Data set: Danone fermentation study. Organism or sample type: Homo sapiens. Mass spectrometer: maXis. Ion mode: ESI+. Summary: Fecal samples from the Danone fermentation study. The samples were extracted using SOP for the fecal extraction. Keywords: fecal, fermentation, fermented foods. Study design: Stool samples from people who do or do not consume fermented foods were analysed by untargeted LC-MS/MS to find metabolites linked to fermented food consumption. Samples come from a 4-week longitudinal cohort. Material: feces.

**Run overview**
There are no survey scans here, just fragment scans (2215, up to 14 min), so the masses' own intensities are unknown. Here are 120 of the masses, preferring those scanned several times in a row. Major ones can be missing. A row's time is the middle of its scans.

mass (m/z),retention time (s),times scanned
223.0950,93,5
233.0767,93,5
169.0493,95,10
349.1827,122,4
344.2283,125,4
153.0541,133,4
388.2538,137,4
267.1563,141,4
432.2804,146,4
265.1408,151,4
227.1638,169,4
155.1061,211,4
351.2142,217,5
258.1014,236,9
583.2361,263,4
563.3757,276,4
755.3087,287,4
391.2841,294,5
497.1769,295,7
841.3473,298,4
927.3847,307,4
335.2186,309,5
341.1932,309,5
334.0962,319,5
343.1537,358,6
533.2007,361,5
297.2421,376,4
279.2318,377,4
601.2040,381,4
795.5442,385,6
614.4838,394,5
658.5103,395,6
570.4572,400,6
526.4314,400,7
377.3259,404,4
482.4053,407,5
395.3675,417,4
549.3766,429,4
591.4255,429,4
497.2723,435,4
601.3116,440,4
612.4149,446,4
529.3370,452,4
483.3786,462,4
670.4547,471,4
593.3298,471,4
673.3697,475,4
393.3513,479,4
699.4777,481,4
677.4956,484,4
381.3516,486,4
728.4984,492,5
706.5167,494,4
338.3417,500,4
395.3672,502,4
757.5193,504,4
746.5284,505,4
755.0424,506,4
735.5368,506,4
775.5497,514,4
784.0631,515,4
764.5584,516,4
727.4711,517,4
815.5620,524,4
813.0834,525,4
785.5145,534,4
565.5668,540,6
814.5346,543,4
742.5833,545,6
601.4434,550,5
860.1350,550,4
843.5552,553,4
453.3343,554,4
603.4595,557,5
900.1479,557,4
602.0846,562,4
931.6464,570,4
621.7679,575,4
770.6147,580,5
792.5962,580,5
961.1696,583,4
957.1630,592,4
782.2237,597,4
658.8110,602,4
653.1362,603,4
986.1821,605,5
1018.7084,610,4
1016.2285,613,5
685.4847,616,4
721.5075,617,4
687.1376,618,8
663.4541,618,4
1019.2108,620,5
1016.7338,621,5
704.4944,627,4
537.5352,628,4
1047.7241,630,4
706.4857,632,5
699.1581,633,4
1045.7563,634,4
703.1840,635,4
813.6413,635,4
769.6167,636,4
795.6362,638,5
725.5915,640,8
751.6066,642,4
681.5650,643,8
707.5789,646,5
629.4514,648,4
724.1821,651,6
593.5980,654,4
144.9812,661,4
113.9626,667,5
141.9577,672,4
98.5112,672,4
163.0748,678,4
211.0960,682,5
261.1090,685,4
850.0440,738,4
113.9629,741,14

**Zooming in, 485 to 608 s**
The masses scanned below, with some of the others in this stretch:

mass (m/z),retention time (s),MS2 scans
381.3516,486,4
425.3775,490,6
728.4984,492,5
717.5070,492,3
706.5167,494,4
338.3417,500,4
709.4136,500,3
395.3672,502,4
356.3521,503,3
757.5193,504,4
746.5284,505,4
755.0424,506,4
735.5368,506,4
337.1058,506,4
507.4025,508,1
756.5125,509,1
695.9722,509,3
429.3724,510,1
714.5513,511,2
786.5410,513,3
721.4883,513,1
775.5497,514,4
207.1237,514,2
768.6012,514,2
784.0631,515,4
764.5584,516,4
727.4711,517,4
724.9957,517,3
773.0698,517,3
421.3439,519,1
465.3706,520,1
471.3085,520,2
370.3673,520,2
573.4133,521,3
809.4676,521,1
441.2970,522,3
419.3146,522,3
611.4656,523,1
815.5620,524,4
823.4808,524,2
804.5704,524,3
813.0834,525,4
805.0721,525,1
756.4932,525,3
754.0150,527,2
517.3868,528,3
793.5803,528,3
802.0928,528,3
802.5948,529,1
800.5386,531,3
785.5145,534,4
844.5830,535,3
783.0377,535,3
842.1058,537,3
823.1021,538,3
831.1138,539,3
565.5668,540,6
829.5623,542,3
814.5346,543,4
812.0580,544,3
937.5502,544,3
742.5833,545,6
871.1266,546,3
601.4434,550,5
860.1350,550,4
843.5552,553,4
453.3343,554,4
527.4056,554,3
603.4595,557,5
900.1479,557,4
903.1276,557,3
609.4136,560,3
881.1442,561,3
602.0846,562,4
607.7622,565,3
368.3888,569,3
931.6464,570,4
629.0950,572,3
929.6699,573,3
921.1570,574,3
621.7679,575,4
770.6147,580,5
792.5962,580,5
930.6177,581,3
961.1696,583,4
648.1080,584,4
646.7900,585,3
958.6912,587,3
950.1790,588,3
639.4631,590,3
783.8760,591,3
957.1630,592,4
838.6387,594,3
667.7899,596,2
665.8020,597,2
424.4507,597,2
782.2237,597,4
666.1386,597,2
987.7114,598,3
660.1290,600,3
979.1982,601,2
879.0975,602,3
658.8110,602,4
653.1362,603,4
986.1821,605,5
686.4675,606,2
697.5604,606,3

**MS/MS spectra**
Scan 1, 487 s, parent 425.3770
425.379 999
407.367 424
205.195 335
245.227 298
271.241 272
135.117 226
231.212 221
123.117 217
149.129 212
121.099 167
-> Ion formula C30H49O+; adduct and structure open. Estimated probability 1.00. Likely class: Prenol lipids.
Annotated peaks: 425.379 precursor; 407.367 C30H47+ loss of H2O; 271.241 C20H31+ loss of C10H18O; 245.227 C18H29+ loss of C12H20O; 231.212 C17H27+ loss of C13H22O; 205.195 C15H25+; 135.117 C10H15+; 123.117 C9H15+

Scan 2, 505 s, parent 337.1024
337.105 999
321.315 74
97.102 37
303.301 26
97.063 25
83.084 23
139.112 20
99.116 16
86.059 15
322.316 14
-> Tentative composition C18H18NaO5+. A better scan would help confirm this.

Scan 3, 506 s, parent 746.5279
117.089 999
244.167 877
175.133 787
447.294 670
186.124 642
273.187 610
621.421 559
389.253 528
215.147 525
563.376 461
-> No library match. No confident formula.

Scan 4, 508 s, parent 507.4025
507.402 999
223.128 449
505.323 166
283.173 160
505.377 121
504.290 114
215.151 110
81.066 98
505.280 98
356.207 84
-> Tentative composition C29H56NaO5+. A better scan would help confirm this.

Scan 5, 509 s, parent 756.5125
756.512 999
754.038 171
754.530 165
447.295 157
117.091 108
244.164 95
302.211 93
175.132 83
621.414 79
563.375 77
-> Tentative composition C41H75NO9P+. A better scan would help confirm this.

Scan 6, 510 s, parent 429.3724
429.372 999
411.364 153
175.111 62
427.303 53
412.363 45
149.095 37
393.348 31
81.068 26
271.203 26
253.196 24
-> Tentative composition C29H49O2+.

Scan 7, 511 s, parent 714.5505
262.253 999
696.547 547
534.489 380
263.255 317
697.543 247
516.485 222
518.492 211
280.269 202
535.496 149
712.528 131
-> Likely formula C40H75NO9 ([M+H]+, ion C40H76NO9+). Estimated probability 0.91. Likely class: Sphingolipids. A better scan would help confirm this.
Annotated peaks: 534.489 C34H64NO3+ loss of C6H12O6; 518.492 C34H64NO2+ loss of C6H12O7; 262.253 C18H32N+

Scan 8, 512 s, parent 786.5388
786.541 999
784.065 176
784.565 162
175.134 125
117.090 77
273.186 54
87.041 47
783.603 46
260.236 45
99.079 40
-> Tentative composition C46H77NO7P+. A better scan would help confirm this.

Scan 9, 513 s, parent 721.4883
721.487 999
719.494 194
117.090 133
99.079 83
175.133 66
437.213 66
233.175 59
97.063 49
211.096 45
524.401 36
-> Tentative composition C39H70NaO10+. A better scan would help confirm this.

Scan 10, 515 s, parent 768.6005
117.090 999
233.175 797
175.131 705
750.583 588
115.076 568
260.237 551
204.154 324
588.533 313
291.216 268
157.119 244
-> Tentative composition C44H82NO9+. A better scan would help confirm this.

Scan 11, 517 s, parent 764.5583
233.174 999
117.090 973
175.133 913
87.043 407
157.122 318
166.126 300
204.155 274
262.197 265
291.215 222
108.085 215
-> Tentative composition C44H79NO7P+. A better scan would help confirm this.

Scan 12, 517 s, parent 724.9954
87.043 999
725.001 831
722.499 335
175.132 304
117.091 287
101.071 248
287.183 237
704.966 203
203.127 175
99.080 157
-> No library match. No confident formula. By mass alone: 117.091 C6H13O2+, 101.071 C4H9N2O+, 87.043 C4H7O2+.

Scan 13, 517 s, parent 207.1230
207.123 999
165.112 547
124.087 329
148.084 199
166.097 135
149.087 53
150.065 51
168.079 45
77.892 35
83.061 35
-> Likely formula C10H14N4O ([M+H]+, ion C10H15N4O+). Estimated probability 0.81.
Annotated peaks: 207.123 precursor; 166.097 C8H12N3O+ loss of C2H3N; 165.112 C8H13N4+ loss of C2H2O; 124.087 C6H10N3+ loss of C4H5NO; 83.061 C4H7N2+ loss of C6H8N2O

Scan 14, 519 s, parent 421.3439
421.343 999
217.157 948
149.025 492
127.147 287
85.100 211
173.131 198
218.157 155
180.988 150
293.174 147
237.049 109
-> Tentative composition C30H45O+. A better scan would help confirm this.

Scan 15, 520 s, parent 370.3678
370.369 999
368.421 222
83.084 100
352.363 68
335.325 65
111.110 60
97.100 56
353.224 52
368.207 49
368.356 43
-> Tentative composition C23H48NO2+.

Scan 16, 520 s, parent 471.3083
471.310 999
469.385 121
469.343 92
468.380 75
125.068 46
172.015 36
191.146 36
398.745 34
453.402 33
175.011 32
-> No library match. No confident formula.

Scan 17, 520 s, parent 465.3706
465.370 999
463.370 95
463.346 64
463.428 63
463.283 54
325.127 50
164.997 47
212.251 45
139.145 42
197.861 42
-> Tentative composition C30H50NaO2+. A better scan would help confirm this.

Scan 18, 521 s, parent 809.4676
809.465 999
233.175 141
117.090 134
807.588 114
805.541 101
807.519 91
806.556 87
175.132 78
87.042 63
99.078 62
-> Tentative composition C43H69O14+.

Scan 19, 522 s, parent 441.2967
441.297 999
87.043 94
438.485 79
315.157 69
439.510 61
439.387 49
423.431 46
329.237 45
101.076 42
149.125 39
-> Tentative composition C26H42NaO4+.

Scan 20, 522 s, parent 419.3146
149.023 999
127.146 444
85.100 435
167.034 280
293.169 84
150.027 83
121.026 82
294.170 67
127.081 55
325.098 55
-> Likely formula C26H42O4 ([M+H]+, ion C26H43O4+). Estimated probability 0.81. Likely class: Benzene and substituted derivatives. A better scan would help confirm this.
Annotated peaks: 167.034 C8H7O4+; 149.023 C8H5O3+
Candidates for C26H42O4 [M+H]+, with the chance of each: Diisononyl phthalate, CC(C)CCCCCCOC(=O)c1ccccc1C(=O)OCCCCCCC(C)C (0.23); bis(4,5-dimethylheptyl) benzene-1,2-dicarboxylate, CCC(C)C(C)CCCOC(=O)c1ccccc1C(=O)OCCCC(C)C(C)CC (0.04); CCCC(C)(C)CCCOC(=O)c1ccccc1C(=O)OCCCC(C)CC(C)C (0.03); Bis(3,5,5-trimethylhexyl) phthalate, CC(CCOC(=O)c1ccccc1C(=O)OCCC(C)CC(C)(C)C)CC(C)(C)C (0.03); something else (0.67)

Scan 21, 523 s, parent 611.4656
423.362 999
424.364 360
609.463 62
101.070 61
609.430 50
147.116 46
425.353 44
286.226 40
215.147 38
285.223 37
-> Likely formula C39H62O5 ([M+H]+, ion C39H63O5+). Estimated probability 0.82. Likely class: Prenol lipids.
Annotated peaks: 423.362 C30H47O+ loss of C9H16O4; 147.116 C11H15+

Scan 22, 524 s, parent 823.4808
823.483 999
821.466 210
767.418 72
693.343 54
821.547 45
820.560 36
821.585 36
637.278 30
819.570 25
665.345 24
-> Ion formula C42H72NaO14+; adduct and structure open. A better scan would help confirm this.

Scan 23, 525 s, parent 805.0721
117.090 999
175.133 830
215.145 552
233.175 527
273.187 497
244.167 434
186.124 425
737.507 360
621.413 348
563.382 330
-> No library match. No confident formula.

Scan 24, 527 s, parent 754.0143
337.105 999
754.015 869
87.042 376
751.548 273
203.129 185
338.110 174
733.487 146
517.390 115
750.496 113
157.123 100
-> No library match. No confident formula.

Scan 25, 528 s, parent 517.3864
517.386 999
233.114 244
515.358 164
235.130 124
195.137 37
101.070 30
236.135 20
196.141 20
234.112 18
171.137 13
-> Likely formula C30H54O5 ([M+Na]+, ion C30H54NaO5+). A better scan would help confirm this. Estimated probability 0.82.
Annotated peaks: 517.386 precursor; 235.130 C12H20NaO3+; 233.114 C12H18NaO3+; 195.137 C12H19O2+; 171.137 C10H19O2+

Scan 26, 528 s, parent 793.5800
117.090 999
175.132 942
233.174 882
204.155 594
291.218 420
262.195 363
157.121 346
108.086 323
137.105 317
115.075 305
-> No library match. No confident formula.

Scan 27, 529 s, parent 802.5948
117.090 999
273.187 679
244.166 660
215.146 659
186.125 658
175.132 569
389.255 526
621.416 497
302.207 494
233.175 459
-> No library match. No confident formula.

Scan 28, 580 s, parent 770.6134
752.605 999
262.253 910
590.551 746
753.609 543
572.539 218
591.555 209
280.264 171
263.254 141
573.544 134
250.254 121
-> [M+H]+ of HexCer 38:2;O3, C44H83NO9. Estimated probability 0.95.
Annotated peaks: 753.609 C44H83NO8+•; 752.605 C44H82NO8+ loss of H2O; 590.551 C38H72NO3+ loss of C6H12O6; 573.544 C35H73O5+ loss of C9H11NO4; 572.539 C38H70NO2+ loss of C6H14O7; 280.264 C18H34NO+; 262.253 C18H32N+; 250.254 C17H32N+

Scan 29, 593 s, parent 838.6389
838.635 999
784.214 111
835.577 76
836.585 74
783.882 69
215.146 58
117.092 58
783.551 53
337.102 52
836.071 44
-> Tentative composition C46H89NNaO10+. Another ion of the same compound would help confirm this.

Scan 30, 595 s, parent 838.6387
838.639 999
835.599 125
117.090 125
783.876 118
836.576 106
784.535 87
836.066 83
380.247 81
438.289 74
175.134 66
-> Tentative composition C46H89NNaO10+. Another ion of the same compound would help confirm this.

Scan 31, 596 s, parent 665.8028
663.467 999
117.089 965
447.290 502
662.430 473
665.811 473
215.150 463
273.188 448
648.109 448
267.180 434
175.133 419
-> Reads as inorganic or metal-containing ion. A better scan would help confirm this. Estimated probability 0.78.

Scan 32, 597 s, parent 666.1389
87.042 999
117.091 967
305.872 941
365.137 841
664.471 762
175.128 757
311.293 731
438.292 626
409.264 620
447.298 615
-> Reads as inorganic or metal-containing ion. A better scan would help confirm this. Estimated probability 0.78.

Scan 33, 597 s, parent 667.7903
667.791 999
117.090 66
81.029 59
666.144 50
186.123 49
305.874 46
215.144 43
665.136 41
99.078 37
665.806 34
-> Reads as inorganic or metal-containing ion. A better scan would help confirm this. Estimated probability 0.78.

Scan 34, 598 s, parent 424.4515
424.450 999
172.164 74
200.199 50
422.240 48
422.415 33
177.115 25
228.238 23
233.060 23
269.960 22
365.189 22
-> Tentative composition C28H58NO+. A better scan would help confirm this.

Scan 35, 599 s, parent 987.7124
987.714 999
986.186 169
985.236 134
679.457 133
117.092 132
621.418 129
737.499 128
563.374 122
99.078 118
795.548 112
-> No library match. No confident formula. By mass alone: 117.092 C6H13O2+.

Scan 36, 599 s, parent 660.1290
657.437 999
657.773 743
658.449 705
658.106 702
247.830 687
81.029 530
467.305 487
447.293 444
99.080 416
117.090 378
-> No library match. No confident formula.

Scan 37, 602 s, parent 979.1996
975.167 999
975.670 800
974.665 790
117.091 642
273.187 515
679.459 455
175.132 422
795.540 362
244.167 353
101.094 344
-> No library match. No confident formula. By mass alone: 117.091 C6H13O2+.

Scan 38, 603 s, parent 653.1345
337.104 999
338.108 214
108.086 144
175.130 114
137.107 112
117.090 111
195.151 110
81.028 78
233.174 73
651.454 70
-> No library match. No confident formula. By mass alone: 137.107 C8H13N2+.

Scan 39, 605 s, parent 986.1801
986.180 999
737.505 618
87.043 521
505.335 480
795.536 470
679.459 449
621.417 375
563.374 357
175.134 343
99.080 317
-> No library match. No confident formula. By mass alone: 87.043 C4H7O2+.

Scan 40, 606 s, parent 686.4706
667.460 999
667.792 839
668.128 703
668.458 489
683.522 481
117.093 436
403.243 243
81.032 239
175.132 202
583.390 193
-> Tentative composition C34H64N5O9+. A better scan would help confirm this.

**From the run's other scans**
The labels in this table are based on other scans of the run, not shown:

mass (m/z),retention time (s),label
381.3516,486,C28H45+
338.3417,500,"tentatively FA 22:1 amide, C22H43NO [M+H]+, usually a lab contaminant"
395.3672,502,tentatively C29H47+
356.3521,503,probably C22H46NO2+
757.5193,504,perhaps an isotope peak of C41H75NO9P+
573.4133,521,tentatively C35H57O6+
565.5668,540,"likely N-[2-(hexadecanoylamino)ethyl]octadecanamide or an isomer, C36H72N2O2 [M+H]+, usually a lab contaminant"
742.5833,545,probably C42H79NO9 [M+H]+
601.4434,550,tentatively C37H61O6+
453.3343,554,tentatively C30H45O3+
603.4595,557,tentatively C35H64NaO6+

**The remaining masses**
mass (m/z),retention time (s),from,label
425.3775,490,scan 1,C30H49O+
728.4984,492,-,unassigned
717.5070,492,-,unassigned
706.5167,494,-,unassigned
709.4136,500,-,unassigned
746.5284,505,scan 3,unassigned
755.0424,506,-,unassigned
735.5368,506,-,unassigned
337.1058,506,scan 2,tentatively C18H18NaO5+
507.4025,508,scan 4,tentatively C29H56NaO5+
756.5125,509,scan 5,tentatively C41H75NO9P+
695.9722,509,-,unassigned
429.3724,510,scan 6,tentatively C29H49O2+
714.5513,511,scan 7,probably C40H75NO9 [M+H]+
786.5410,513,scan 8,tentatively C46H77NO7P+
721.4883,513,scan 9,tentatively C39H70NaO10+
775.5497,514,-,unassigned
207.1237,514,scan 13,probably C10H14N4O [M+H]+
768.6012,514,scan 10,tentatively C44H82NO9+
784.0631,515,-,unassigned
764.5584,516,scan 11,tentatively C44H79NO7P+
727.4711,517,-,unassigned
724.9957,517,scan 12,unassigned
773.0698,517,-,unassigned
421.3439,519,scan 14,tentatively C30H45O+
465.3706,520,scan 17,tentatively C30H50NaO2+
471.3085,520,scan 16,unassigned
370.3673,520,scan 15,tentatively C23H48NO2+
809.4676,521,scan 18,tentatively C43H69O14+
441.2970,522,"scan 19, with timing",probably [M+Na]+ of the molecule that gives 419.3146 (C26H42O4)
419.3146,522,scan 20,probably C26H42O4 [M+H]+
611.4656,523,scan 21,probably C39H62O5 [M+H]+
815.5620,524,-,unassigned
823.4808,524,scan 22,probably C42H72NaO14+
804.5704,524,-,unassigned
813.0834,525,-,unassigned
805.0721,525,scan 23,unassigned
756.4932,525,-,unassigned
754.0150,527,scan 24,unassigned
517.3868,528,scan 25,probably C30H54O5 [M+Na]+
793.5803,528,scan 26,unassigned
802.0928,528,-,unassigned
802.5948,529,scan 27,unassigned
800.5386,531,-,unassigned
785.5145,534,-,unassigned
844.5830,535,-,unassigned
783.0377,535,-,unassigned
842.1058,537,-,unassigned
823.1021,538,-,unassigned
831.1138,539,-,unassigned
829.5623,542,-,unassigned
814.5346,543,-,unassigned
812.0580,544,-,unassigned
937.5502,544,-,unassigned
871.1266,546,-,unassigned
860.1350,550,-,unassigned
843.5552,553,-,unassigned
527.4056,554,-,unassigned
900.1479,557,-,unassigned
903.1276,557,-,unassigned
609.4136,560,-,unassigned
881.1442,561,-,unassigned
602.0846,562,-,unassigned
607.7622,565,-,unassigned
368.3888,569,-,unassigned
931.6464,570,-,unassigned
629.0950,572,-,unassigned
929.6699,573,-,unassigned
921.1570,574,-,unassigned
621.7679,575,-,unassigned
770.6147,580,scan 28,"HexCer 38:2;O3, C44H83NO9 [M+H]+"
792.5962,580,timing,probably [M+Na]+ of the molecule that gives 770.6147 (HexCer 38:2;O3)
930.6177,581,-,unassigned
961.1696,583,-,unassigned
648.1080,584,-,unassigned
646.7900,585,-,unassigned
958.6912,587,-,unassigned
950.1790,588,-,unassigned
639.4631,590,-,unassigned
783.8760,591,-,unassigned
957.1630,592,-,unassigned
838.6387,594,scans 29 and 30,tentatively C46H89NNaO10+
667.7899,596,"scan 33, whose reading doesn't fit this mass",unassigned
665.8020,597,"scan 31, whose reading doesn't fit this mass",unassigned
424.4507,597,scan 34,tentatively C28H58NO+
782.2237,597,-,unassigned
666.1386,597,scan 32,probably an inorganic or metal-containing ion
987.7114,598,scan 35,unassigned
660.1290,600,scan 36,unassigned
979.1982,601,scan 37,unassigned
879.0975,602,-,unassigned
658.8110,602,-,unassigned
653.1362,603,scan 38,unassigned
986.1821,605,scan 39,unassigned
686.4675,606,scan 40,tentatively C34H64N5O9+
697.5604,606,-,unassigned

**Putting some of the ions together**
- At 522 s, 2 masses probably come from one molecule, C26H42O4: 419.3146 [M+H]+ and 441.2970 [M+Na]+.
- At 580 s, 2 masses probably come from one molecule, HexCer 38:2;O3 (C44H83NO9): 770.6147 [M+H]+ and 792.5962 [M+Na]+.